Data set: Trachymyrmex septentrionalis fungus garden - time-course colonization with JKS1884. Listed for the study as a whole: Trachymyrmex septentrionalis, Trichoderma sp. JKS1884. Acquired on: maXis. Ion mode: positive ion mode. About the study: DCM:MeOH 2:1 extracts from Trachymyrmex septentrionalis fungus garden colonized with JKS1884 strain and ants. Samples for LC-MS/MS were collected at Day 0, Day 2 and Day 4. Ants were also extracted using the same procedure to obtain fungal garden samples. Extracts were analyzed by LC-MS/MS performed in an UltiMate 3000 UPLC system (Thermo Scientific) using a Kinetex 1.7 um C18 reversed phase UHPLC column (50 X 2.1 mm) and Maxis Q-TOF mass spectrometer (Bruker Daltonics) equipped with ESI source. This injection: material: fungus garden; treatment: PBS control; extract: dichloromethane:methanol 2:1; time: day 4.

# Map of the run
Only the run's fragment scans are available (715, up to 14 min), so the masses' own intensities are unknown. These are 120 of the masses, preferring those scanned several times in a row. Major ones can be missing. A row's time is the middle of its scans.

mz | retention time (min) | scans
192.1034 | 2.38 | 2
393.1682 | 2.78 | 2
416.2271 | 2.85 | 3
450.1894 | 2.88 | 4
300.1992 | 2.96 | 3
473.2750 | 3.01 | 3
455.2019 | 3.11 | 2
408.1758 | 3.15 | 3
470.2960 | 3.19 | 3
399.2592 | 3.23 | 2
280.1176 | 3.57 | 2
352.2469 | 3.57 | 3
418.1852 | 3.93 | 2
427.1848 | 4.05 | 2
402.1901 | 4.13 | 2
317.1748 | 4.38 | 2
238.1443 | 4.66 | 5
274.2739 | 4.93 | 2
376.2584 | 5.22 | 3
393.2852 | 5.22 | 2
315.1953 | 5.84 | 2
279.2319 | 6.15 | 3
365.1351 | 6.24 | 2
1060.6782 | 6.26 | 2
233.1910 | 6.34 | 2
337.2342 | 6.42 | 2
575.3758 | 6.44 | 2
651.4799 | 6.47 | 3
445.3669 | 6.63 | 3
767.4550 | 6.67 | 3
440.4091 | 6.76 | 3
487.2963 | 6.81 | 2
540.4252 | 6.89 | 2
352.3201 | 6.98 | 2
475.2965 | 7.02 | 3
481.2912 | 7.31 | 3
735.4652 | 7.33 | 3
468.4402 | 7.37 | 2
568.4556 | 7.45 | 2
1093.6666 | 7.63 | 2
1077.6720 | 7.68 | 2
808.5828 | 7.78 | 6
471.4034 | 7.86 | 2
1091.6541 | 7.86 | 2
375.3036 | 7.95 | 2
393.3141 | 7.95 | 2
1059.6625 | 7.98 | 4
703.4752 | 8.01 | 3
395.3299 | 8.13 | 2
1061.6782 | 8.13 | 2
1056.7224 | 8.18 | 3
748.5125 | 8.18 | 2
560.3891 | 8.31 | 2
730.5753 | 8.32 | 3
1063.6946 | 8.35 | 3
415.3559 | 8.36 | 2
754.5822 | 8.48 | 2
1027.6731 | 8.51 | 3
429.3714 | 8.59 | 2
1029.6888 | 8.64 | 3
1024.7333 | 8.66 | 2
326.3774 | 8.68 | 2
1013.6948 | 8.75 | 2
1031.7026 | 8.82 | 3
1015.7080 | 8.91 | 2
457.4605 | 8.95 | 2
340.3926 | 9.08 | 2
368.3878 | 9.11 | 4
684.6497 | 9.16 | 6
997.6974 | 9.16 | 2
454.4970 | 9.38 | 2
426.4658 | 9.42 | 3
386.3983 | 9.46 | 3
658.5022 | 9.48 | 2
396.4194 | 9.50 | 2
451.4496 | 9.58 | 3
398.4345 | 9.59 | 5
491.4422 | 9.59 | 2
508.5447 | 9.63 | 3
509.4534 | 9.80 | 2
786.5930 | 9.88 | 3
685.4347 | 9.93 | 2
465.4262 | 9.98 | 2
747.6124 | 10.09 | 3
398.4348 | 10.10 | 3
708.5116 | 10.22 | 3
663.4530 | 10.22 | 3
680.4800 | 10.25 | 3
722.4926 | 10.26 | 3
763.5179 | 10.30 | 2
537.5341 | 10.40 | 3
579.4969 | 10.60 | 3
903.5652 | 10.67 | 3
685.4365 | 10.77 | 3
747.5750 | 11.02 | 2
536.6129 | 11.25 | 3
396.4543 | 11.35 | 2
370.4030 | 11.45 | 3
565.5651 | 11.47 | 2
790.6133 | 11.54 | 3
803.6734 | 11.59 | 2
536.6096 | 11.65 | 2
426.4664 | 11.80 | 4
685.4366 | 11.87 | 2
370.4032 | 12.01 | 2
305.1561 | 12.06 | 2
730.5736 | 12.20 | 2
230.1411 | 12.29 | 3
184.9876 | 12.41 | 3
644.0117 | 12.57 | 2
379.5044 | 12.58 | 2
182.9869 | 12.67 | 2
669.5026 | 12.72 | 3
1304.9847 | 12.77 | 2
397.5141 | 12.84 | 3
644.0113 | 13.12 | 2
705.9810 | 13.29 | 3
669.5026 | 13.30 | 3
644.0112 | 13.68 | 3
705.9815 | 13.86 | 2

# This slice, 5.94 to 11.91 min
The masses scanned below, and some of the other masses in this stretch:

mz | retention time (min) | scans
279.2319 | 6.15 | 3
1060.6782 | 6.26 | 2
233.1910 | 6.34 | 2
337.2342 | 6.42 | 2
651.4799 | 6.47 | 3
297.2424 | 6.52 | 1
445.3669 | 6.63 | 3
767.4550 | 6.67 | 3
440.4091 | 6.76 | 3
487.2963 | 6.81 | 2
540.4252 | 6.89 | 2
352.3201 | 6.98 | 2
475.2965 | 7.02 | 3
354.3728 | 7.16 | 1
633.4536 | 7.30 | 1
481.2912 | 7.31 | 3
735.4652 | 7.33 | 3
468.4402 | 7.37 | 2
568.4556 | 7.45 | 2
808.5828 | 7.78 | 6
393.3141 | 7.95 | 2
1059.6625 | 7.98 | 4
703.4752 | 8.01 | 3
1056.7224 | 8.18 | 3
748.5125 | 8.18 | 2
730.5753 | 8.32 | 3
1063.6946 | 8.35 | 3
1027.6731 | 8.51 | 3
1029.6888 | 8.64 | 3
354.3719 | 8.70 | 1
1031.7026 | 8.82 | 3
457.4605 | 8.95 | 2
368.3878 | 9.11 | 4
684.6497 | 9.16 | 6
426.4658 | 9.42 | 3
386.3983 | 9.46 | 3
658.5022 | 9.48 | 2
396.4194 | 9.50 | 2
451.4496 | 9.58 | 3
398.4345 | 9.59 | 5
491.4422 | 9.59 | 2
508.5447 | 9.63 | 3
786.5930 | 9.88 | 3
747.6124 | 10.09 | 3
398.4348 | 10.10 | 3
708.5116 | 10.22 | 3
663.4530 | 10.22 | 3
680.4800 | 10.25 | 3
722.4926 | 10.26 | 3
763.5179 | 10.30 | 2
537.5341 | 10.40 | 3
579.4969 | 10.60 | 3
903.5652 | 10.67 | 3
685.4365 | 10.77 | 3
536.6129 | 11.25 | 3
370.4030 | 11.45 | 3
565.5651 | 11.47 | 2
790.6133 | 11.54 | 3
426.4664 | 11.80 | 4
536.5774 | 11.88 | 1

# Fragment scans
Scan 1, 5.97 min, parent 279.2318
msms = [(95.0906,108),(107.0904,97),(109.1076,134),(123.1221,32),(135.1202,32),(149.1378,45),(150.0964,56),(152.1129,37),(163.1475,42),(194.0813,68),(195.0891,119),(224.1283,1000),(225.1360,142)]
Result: Tentative composition C18H31O2+. Much of the strong signal is not assigned to this ion.

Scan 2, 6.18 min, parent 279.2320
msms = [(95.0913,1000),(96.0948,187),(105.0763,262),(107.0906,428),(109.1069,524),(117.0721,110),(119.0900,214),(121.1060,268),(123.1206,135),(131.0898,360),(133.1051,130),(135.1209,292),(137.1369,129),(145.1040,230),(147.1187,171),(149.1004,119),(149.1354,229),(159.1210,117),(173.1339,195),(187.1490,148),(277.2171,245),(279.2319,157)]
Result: Tentative composition C18H31O2+. This scan alone may not settle the call. Much of the strong signal is not assigned to this ion.

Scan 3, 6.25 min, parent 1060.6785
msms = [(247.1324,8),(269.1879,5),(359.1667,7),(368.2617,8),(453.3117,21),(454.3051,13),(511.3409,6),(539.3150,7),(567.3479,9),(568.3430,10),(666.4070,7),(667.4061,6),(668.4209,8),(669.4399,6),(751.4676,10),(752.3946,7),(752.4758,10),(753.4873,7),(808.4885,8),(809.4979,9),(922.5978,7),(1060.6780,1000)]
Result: Likely formula C50H91N11O12 ([M+Na]+, ion C50H91N11NaO12+). Class: Polypeptides. Another ion of the same compound would help confirm this.

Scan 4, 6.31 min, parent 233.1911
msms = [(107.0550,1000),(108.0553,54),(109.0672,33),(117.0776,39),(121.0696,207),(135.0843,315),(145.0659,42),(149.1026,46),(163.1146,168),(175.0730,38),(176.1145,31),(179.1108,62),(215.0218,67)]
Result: Tentative composition C16H25O+. This scan alone may not settle the call. Much of the strong signal is not assigned to this ion.

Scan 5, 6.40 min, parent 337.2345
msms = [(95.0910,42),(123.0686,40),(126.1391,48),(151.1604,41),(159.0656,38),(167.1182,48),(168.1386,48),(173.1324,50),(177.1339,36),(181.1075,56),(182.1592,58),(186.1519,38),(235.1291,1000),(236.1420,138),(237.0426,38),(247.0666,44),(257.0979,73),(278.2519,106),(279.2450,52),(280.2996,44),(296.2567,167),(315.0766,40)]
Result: Tentative composition C18H34NaO4+. This scan alone may not settle the call.

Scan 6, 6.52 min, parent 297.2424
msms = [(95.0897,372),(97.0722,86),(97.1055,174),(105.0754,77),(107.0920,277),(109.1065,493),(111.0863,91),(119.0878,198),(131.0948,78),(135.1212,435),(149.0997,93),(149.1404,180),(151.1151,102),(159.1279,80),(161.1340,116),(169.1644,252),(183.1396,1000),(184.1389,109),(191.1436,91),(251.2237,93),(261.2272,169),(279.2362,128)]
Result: Ion formula C18H33O3+; adduct and structure open. Much of the strong signal is not assigned to this ion.

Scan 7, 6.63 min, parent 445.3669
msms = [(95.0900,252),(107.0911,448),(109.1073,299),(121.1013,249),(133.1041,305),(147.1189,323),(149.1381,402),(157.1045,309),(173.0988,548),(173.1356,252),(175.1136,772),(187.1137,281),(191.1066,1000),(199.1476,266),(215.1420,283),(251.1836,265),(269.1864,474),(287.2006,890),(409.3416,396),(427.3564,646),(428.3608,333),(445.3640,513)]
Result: Ranked ion formulas (unconfirmed): C29H49O3+ 0.85. If C29H49O3+: assigned product ions: 427.3564 C29H47O2+, 287.2006 C19H27O2+, 191.1066 C12H15O2+, 187.1137 C13H15O+, 175.1136 C12H15O+, 121.1013 C9H13+.

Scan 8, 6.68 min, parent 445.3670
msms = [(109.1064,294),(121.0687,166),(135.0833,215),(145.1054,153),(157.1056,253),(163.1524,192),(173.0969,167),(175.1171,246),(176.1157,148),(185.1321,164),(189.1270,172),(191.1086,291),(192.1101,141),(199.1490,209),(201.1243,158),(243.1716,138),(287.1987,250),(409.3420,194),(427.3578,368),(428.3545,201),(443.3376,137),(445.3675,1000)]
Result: Ion formula C29H49O3+; adduct and structure open. Much of the strong signal is not assigned to this ion.

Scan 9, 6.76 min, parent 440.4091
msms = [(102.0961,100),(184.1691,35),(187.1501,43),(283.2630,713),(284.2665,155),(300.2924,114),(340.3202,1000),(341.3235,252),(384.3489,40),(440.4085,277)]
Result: Tentative composition C27H54NO3+. This scan alone may not settle the call.

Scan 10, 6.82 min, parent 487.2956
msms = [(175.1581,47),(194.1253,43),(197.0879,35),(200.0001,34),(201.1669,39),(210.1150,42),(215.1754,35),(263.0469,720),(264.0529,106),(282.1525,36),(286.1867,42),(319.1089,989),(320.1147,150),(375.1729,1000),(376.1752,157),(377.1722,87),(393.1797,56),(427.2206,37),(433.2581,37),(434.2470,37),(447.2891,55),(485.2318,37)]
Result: [M+H]+ of C29H43O4P; best candidate, uncertain: CC(C)(C)c1cc2c(c(C(C)(C)C)c1)OP(=O)(O)Oc1c(cc(C(C)(C)C)cc1C(C)(C)C)C2.
Annotated peaks:
- 375.1729 = C21H28O4P+
- 319.1089 = C17H20O4P+
- 263.0469 = C13H12O4P+
Possible structures for C29H43O4P [M+H]+ (probability):
- CC(C)(C)c1cc2c(c(C(C)(C)C)c1)OP(=O)(O)Oc1c(cc(C(C)(C)C)cc1C(C)(C)C)C2 0.56
- other 0.44

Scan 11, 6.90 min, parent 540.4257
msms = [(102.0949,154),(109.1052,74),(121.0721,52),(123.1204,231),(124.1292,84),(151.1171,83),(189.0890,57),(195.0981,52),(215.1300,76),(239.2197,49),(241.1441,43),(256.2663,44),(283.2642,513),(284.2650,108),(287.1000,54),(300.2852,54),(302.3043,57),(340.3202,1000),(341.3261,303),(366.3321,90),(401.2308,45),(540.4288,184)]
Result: Tentative composition C31H58NO6+. This scan alone may not settle the call.

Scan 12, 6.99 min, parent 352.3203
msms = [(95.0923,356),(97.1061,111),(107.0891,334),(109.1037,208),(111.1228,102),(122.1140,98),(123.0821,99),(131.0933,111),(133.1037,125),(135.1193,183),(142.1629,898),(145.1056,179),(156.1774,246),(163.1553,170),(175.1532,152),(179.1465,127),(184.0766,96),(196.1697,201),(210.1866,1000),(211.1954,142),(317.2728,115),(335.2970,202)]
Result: Ion formula C22H42NO2+; adduct and structure open. Much of the strong signal is not assigned to this ion.

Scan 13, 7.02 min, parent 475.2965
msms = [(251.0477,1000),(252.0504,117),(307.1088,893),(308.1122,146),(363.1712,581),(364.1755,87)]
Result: Ion formula C28H44O4P+; adduct and structure open. This scan alone may not settle the call.

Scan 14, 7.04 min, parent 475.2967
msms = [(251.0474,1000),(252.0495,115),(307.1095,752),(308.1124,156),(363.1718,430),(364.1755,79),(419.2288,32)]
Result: Likely formula C28H43O4P ([M+H]+, ion C28H44O4P+). Class: Organic phosphoric acids and derivatives.
Annotated peaks:
- 363.1718 = C20H28O4P+
- 307.1095 = C16H20O4P+
- 251.0474 = C12H12O4P+

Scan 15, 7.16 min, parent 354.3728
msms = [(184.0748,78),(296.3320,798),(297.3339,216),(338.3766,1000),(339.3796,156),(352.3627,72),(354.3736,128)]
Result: Tentative composition C23H48NO+. The call may need more than this one scan.

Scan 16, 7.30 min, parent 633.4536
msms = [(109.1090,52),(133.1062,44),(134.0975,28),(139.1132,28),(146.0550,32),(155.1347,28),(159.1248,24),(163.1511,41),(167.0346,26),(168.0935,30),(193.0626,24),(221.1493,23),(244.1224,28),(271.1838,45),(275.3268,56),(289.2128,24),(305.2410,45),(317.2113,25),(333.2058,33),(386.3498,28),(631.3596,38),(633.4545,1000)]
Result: Tentative composition C32H66NaO10+. Another ion of the same compound would help confirm this.

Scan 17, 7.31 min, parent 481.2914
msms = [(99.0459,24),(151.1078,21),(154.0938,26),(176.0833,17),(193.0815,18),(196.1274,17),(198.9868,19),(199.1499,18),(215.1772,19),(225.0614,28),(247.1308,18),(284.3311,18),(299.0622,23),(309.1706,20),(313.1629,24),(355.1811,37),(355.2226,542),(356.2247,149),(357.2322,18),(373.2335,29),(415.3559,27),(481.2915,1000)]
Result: Tentative composition C28H42NaO5+. This scan alone may not settle the call.

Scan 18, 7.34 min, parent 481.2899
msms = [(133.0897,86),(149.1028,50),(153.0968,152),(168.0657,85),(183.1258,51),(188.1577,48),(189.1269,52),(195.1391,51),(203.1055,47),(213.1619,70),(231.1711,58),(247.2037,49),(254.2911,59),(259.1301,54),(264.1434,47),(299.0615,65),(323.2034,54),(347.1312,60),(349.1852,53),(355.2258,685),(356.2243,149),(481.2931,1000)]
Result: Likely formula C28H42O5 ([M+Na]+, ion C28H42NaO5+). This scan alone may not settle the call.
Annotated peaks:
- 481.2931 = precursor
- 355.2258 = C21H32NaO3+
- 323.2034 = C22H27O2+
- 259.1301 = C14H20NaO3+
- 247.2037 = C15H28NaO+
- 203.1055 = C11H16NaO2+
- 195.1391 = C12H19O2+
- 189.1269 = C11H18NaO+
Possible structures for C28H42O5 [M+Na]+ (probability):
- Chaxine B, CC(C)C(C)C=CC(C)C1CCC2C(=CC(=O)OC3(C)CCC(O)CC3=O)C(=O)CCC21C 0.29
- other 0.71

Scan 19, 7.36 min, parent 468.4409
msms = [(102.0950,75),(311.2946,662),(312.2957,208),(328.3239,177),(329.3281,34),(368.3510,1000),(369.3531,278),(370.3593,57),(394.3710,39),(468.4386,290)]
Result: Ion formula C29H58NO3+; adduct and structure open. This scan alone may not settle the call.

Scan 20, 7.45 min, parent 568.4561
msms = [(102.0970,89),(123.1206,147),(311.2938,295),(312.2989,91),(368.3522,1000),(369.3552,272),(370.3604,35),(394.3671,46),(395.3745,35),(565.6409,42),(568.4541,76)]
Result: Likely formula C33H61NO6 ([M+H]+, ion C33H62NO6+). This scan alone may not settle the call.
Annotated peaks:
- 568.4541 = precursor
- 368.3522 = C23H46NO2+
Possible structures for C33H61NO6 [M+H]+ (probability):
- CCCCCCCCCCCCCCCCCC(=O)OCCN1C(C)(C)CC(OC(=O)CCC(=O)O)CC1(C)C (in silico) 0.18
- other 0.82

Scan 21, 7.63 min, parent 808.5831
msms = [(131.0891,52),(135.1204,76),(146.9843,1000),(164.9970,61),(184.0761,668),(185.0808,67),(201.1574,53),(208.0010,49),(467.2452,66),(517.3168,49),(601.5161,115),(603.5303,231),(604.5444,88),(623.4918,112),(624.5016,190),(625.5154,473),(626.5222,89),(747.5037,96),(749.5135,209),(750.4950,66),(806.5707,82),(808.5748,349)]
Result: Likely the lipid PC 38:5 (C46H82NO8P, [M+H]+).
Annotated peaks:
- 749.5135 = C43H74O8P+ (loss of C3H9N)
- 208.0010 = C5H7NO6P+
- 184.0761 = C12H10NO+
- 146.9843 = C4H4O4P+

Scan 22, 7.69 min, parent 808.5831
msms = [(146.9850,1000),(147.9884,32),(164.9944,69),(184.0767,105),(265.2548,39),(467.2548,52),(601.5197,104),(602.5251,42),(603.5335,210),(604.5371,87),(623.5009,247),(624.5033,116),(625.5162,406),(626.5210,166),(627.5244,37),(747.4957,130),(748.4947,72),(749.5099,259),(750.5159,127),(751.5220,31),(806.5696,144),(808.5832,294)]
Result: Tentative composition C44H84NNaO8P+. Class: Glycerophospholipids.
Annotated peaks:
- 808.5832 = precursor
- 749.5099 = C41H75NaO8P+ (loss of C3H9N)
- 467.2548 = C23H41NaO6P+
- 184.0767 = C12H10NO+
- 146.9850 = C4H4O4P+

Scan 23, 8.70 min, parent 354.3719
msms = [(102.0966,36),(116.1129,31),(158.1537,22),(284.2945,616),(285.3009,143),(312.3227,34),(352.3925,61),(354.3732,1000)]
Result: [M+H]+ of C23H47NO; probably amylamine-C18:0, CCCCCCCCCCCCCCCCCC(=O)NCCCCC or a near isomer. Class: Fatty Acyls.
Annotated peaks:
- 354.3732 = precursor
- 284.2945 = C18H38NO+ (loss of C5H10)
Possible structures for C23H47NO [M+H]+ (probability):
- amylamine-C18:0, CCCCCCCCCCCCCCCCCC(=O)NCCCCC 0.14
- N-(3-methylbutyl)octadecanamide, CCCCCCCCCCCCCCCCCC(=O)NCCC(C)C 0.09
- other 0.77

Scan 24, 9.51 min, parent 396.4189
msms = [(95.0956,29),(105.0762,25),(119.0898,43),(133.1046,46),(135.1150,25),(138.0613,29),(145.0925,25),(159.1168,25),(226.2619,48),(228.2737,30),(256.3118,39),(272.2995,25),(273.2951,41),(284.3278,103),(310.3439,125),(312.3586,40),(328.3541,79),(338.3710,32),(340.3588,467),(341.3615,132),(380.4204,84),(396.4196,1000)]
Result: Tentative composition C26H54NO+.

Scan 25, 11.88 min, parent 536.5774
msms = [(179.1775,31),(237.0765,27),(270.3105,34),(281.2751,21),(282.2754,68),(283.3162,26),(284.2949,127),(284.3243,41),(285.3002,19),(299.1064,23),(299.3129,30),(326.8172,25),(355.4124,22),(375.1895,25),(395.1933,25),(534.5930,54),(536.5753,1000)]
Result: Likely formula C36H73NO ([M+H]+, ion C36H74NO+).

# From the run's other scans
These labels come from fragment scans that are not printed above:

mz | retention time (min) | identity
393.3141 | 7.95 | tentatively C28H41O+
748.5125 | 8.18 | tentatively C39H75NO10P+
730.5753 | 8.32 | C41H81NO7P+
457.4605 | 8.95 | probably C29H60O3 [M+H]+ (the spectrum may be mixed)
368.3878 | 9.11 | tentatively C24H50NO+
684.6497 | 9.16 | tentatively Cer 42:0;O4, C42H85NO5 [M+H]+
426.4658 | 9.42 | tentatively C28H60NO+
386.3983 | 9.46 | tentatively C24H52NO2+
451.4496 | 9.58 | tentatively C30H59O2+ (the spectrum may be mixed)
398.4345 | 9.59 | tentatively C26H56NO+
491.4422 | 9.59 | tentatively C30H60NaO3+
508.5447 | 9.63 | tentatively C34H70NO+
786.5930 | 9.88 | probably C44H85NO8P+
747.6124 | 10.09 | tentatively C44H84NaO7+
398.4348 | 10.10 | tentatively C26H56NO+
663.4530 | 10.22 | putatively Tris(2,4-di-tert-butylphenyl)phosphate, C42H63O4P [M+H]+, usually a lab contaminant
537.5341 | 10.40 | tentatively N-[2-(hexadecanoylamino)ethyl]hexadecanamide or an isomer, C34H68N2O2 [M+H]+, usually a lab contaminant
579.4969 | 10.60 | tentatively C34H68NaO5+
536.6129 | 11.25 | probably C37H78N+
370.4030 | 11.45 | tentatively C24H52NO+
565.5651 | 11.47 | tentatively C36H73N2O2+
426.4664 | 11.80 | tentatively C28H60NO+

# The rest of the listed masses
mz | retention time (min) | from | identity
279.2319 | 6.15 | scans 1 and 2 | tentatively C18H31O2+ (the spectrum may be mixed)
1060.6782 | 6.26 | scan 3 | probably C50H91N11O12 [M+Na]+
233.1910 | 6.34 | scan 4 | tentatively C16H25O+ (the spectrum may be mixed)
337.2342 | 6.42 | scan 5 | tentatively C18H34NaO4+
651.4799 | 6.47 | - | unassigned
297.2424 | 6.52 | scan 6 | probably C18H33O3+ (the spectrum may be mixed)
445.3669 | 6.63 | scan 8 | probably C29H49O3+ (the spectrum may be mixed)
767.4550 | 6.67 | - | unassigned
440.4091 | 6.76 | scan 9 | tentatively C27H54NO3+
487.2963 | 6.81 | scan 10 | tentatively CC(C)(C)c1cc2c(c(C(C)(C)C)c1)OP(=O)(O)Oc1c(cc(C(C)(C)C)cc1C(C)(C)C)C2, C29H43O4P [M+H]+, usually a lab contaminant
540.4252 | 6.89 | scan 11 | tentatively C31H58NO6+
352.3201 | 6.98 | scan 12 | probably C22H42NO2+ (the spectrum may be mixed)
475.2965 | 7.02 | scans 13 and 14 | probably C28H43O4P [M+H]+
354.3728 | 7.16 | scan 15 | tentatively C23H48NO+
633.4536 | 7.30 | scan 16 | tentatively C32H66NaO10+
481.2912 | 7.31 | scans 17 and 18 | probably C28H42O5 [M+Na]+
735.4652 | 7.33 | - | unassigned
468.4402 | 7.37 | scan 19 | probably C29H58NO3+
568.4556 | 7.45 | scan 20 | probably C33H61NO6 [M+H]+
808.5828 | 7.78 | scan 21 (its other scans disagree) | likely PC 38:5, C46H82NO8P [M+H]+
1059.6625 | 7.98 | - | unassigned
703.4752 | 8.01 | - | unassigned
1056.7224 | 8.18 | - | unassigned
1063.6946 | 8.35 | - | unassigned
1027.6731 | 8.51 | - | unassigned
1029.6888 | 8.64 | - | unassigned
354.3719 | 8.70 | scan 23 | likely amylamine-C18:0 or an isomer, C23H47NO [M+H]+
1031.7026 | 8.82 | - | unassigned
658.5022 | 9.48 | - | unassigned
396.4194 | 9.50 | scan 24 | tentatively C26H54NO+
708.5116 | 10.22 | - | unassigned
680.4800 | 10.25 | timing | probably [M+NH4]+ of the molecule that gives 663.4530 (putatively Tris(2,4-di-tert-butylphenyl)phosphate), usually a lab contaminant
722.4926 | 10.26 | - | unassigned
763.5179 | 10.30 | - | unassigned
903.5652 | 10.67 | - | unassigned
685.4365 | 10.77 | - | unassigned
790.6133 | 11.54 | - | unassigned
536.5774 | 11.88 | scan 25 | probably C36H73NO [M+H]+

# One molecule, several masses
- At 10.22 min, 2 masses probably come from one molecule, putatively Tris(2,4-di-tert-butylphenyl)phosphate (C42H63O4P), usually a lab contaminant: 663.4530 [M+H]+ and 680.4800 [M+NH4]+.